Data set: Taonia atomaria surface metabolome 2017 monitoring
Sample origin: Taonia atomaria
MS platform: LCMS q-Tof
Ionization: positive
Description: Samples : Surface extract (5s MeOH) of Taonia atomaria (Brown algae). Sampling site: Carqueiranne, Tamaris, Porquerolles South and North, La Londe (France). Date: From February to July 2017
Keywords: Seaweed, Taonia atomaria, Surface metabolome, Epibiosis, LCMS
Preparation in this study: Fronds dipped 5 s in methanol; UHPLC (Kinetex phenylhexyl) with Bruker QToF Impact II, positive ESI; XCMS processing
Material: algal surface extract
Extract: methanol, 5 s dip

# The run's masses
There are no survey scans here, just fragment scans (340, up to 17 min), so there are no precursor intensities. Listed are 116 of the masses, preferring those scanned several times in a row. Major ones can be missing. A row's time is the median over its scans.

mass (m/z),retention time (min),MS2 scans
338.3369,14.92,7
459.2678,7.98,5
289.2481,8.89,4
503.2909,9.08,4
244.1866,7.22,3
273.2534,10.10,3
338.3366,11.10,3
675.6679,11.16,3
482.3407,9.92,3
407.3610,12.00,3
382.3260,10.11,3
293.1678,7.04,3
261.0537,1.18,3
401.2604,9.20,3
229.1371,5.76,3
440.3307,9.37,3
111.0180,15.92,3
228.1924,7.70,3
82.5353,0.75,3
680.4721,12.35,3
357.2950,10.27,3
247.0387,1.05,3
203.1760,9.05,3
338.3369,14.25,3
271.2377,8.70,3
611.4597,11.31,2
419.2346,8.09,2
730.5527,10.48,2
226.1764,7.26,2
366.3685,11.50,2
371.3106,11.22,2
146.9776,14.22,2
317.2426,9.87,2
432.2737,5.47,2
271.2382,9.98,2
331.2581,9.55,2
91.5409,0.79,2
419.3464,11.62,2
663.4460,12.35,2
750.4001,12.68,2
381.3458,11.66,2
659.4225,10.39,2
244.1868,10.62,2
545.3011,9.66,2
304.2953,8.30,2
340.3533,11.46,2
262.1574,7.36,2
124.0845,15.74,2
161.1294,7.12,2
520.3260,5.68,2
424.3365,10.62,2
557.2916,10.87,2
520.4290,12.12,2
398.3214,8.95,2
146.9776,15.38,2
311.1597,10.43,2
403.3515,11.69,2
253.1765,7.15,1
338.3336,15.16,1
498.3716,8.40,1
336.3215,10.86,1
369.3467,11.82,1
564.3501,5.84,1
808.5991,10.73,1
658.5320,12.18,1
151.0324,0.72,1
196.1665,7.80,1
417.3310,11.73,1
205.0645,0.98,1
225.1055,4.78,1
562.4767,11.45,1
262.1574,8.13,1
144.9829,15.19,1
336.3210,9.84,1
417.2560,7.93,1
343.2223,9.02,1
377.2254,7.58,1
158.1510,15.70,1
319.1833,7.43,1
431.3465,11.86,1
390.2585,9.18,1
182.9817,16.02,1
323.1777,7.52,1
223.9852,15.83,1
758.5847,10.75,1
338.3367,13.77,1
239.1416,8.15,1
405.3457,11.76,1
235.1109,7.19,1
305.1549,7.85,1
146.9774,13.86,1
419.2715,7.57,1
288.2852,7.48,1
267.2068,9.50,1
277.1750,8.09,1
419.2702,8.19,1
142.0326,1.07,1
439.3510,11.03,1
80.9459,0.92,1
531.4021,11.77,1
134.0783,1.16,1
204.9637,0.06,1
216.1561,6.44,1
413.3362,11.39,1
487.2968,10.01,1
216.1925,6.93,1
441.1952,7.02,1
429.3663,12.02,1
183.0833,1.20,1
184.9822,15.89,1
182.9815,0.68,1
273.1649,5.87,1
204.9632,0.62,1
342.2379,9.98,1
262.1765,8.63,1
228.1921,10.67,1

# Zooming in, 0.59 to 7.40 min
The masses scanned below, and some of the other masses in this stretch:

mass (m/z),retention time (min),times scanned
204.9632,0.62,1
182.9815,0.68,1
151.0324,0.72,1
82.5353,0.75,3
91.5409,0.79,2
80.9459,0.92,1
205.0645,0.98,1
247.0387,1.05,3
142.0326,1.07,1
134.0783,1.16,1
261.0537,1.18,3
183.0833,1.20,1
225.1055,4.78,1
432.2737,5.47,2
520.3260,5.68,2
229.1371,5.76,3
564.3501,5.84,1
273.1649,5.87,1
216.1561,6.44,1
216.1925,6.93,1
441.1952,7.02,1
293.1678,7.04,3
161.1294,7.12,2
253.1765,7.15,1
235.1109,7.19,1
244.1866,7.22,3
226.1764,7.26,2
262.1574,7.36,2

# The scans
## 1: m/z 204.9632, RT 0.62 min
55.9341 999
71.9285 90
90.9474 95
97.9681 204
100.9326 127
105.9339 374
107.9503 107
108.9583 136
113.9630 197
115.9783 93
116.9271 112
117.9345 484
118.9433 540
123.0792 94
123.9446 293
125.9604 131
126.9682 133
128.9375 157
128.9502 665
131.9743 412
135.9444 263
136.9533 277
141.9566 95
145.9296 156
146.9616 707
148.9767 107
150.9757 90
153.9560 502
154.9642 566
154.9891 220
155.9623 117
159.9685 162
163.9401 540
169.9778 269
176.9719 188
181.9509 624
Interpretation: Reads as inorganic or metal-containing ion.

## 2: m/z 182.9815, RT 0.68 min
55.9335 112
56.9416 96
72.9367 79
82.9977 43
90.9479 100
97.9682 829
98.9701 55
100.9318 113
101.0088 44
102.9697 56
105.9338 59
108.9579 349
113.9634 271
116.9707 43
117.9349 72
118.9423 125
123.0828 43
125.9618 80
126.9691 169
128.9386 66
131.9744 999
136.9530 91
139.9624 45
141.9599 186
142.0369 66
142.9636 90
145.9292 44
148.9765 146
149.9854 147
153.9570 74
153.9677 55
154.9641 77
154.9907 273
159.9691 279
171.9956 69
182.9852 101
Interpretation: Reads as inorganic or metal-containing ion.

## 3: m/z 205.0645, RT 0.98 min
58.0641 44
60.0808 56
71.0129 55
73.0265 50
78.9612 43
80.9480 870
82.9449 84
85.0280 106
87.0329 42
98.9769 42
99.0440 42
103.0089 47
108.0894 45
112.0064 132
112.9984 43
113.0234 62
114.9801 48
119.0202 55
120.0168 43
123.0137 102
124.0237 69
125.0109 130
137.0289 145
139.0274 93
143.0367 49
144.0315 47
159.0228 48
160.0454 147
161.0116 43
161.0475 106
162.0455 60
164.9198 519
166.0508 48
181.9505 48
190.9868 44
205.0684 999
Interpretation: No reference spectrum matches. Formula: undetermined. Losses from the precursor: CH3NO to 160.0454. Small ions: 113.0234 C5H5O3+, 85.0280 C4H5O2+, 71.0129 C3H3O2+, 60.0808 C3H10N+.

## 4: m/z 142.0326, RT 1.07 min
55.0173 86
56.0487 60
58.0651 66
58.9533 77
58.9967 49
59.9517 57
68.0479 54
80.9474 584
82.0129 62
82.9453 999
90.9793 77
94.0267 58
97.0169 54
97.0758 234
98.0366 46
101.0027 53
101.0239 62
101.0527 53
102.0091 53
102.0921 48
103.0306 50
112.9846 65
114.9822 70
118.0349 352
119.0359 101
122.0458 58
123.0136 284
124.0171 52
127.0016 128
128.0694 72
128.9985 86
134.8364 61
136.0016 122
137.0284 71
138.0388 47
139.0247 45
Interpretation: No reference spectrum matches. Formula: undetermined. Small ions: 56.0487 C3H6N+, 55.0173 C3H3O+.

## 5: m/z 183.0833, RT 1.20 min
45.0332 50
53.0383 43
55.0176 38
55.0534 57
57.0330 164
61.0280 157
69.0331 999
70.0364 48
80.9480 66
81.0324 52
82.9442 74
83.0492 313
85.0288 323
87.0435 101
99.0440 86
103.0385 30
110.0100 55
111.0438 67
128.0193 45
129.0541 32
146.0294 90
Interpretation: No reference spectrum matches. Formula: undetermined. Small ions: 57.0330 C3H5O+, 55.0534 C4H7+, 45.0332 C2H5O+.

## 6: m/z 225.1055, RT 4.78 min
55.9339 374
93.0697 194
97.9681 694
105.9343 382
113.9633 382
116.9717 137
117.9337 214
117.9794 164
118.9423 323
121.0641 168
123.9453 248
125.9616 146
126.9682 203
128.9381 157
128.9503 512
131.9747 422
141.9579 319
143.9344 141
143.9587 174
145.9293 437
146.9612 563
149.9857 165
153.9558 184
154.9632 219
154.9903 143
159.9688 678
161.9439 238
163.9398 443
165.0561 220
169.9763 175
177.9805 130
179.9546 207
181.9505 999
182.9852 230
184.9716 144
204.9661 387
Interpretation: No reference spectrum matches. Formula: undetermined. Small ions: 93.0697 C7H9+.

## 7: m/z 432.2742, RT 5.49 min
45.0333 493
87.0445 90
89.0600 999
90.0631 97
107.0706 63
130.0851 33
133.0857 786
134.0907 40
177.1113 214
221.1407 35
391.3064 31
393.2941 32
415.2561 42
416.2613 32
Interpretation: Likely Nonaethylene glycol, OCCOCCOCCOCCOCCOCCOCCOCCOCCO (C18H38O10, [M+NH4]+). Likely class: Organooxygen compounds.
Peak formulas, by exact mass:
45.0333 C2H5O+
87.0445 C4H7O2+
89.0600 C4H9O2+ (piece *CCOCCO)
107.0706 C4H11O3+ (piece *OCCOCCO)
133.0857 C6H13O3+ (piece *CCOCCOCCO)
177.1113 C8H17O4+ (piece *CCOCCOCCOCCO)
Possible structures for C18H38O10 [M+NH4]+ (probability):
0.80 Nonaethylene glycol, OCCOCCOCCOCCOCCOCCOCCOCCOCCO
0.20 not listed

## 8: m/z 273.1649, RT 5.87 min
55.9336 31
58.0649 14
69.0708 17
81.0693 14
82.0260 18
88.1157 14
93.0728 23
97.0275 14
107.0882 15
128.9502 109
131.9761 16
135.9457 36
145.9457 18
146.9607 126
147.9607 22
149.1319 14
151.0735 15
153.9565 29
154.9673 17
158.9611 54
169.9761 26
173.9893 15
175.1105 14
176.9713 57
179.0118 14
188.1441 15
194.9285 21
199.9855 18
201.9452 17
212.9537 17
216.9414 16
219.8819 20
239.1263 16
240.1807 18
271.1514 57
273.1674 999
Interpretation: Tentative composition C12H26NaO5+. Another ion of the same compound would help confirm this.

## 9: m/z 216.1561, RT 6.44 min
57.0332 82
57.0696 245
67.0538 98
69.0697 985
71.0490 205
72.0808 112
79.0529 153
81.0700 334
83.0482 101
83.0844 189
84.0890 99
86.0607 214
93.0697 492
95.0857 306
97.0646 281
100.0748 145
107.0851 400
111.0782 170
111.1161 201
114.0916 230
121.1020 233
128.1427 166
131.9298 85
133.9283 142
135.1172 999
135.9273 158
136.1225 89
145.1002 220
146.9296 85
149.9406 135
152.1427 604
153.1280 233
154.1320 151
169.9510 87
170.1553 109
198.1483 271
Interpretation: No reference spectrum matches. Formula: undetermined. Losses from the precursor: CH2O2 + H2O to 152.1427.

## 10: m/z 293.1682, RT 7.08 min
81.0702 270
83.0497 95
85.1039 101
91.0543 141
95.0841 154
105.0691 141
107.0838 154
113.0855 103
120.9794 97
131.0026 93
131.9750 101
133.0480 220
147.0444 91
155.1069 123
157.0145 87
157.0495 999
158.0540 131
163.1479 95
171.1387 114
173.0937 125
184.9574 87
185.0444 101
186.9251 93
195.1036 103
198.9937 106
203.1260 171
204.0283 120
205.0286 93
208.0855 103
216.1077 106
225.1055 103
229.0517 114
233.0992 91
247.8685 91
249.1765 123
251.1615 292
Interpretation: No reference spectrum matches. Formula: undetermined. Small ions: 163.1479 C12H19+, 105.0691 C8H9+, 91.0543 C7H7+, 83.0497 C5H7O+, 81.0702 C6H9+.

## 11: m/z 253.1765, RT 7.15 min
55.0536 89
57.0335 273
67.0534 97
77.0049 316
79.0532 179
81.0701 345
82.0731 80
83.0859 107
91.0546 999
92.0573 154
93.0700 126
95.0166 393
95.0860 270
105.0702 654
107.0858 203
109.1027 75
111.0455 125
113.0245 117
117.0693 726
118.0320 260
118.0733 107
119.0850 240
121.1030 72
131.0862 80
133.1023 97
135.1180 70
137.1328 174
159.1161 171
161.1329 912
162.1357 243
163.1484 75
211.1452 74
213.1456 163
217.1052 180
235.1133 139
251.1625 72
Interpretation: Tentative composition C15H25O3+.
Peak formulas, by exact mass:
55.0536 C4H7+ (C11H18O3 lost)
57.0335 C3H5O+ (C12H20O2 lost)
67.0534 C5H7+ (C10H18O3 lost)
79.0532 C6H7+ (C9H18O3 lost)
81.0701 C6H9+ (C9H16O3 lost)
83.0859 C6H11+ (C9H14O3 lost)
91.0546 C7H7+ (C8H18O3 lost)
93.0700 C7H9+ (C8H16O3 lost)
95.0860 C7H11+ (C8H14O3 lost)
105.0702 C8H9+ (C7H16O3 lost)
107.0858 C8H11+ (C7H14O3 lost)
117.0693 C9H9+
119.0850 C9H11+ (C6H14O3 lost)
131.0862 C10H11+
137.1328 C10H17+ (C5H8O3 lost)
159.1161 C12H15+
161.1329 C12H17+ (C3H8O3 lost)
163.1484 C12H19+ (C3H6O3 lost)

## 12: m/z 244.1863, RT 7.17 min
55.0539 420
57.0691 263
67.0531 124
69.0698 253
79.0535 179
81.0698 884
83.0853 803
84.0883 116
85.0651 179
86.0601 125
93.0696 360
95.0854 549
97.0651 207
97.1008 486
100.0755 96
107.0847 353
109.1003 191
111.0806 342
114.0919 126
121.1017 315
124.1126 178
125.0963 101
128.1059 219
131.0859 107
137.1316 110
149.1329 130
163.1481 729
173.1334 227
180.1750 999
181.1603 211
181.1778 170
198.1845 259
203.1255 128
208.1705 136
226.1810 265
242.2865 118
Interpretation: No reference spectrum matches. Formula: undetermined. Small ions: 124.1126 C8H14N+.

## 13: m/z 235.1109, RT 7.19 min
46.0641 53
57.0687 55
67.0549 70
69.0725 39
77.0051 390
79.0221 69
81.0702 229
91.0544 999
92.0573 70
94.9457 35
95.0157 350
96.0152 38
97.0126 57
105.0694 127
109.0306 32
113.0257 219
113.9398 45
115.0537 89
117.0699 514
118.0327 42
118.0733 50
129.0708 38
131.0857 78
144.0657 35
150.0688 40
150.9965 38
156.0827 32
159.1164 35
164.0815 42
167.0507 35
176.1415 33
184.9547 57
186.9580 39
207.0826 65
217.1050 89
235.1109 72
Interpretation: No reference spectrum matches. Formula: undetermined. Small ions: 131.0857 C10H11+, 117.0699 C9H9+, 115.0537 C9H7+, 91.0544 C7H7+, 81.0702 C6H9+, 67.0549 C5H7+, 46.0641 C2H8N+. Possible markers: 91.0544 (benzyl or tropylium).

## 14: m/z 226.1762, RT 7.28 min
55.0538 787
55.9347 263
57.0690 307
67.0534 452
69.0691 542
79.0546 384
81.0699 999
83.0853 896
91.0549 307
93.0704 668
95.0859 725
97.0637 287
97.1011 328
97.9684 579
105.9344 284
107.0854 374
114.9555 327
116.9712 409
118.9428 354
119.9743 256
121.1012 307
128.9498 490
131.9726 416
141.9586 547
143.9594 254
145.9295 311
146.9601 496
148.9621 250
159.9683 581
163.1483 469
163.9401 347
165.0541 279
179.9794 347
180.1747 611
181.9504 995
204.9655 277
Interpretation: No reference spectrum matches. Formula: undetermined. Small ions: 57.0690 C4H9+.

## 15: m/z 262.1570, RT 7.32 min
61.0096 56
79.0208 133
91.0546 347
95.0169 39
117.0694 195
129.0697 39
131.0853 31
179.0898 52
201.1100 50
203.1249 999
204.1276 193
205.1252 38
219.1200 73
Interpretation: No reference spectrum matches. Formula: undetermined. Small ions: 117.0694 C9H9+, 91.0546 C7H7+. Possible markers: 91.0546 (benzyl or tropylium).

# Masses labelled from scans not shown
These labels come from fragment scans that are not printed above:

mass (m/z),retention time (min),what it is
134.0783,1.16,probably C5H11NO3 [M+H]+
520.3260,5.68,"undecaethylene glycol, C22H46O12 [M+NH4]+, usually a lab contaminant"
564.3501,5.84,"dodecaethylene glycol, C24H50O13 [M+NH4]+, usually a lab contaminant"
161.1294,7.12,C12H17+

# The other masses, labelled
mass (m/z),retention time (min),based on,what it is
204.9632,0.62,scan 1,probably an inorganic or metal-containing ion
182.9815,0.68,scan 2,probably an inorganic or metal-containing ion
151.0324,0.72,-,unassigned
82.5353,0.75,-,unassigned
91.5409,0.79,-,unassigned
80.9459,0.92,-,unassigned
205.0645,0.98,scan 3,unassigned
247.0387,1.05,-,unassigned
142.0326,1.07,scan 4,unassigned
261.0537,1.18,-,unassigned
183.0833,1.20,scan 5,unassigned
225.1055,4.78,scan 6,unassigned
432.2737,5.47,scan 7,"likely Nonaethylene glycol, C18H38O10 [M+NH4]+, usually a lab contaminant"
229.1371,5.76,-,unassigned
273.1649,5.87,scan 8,tentatively C12H26NaO5+
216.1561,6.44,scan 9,unassigned
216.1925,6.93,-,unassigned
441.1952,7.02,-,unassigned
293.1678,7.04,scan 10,unassigned
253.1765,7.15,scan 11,tentatively C15H25O3+
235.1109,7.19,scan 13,unassigned
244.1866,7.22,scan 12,unassigned
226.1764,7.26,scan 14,unassigned
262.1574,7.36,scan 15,unassigned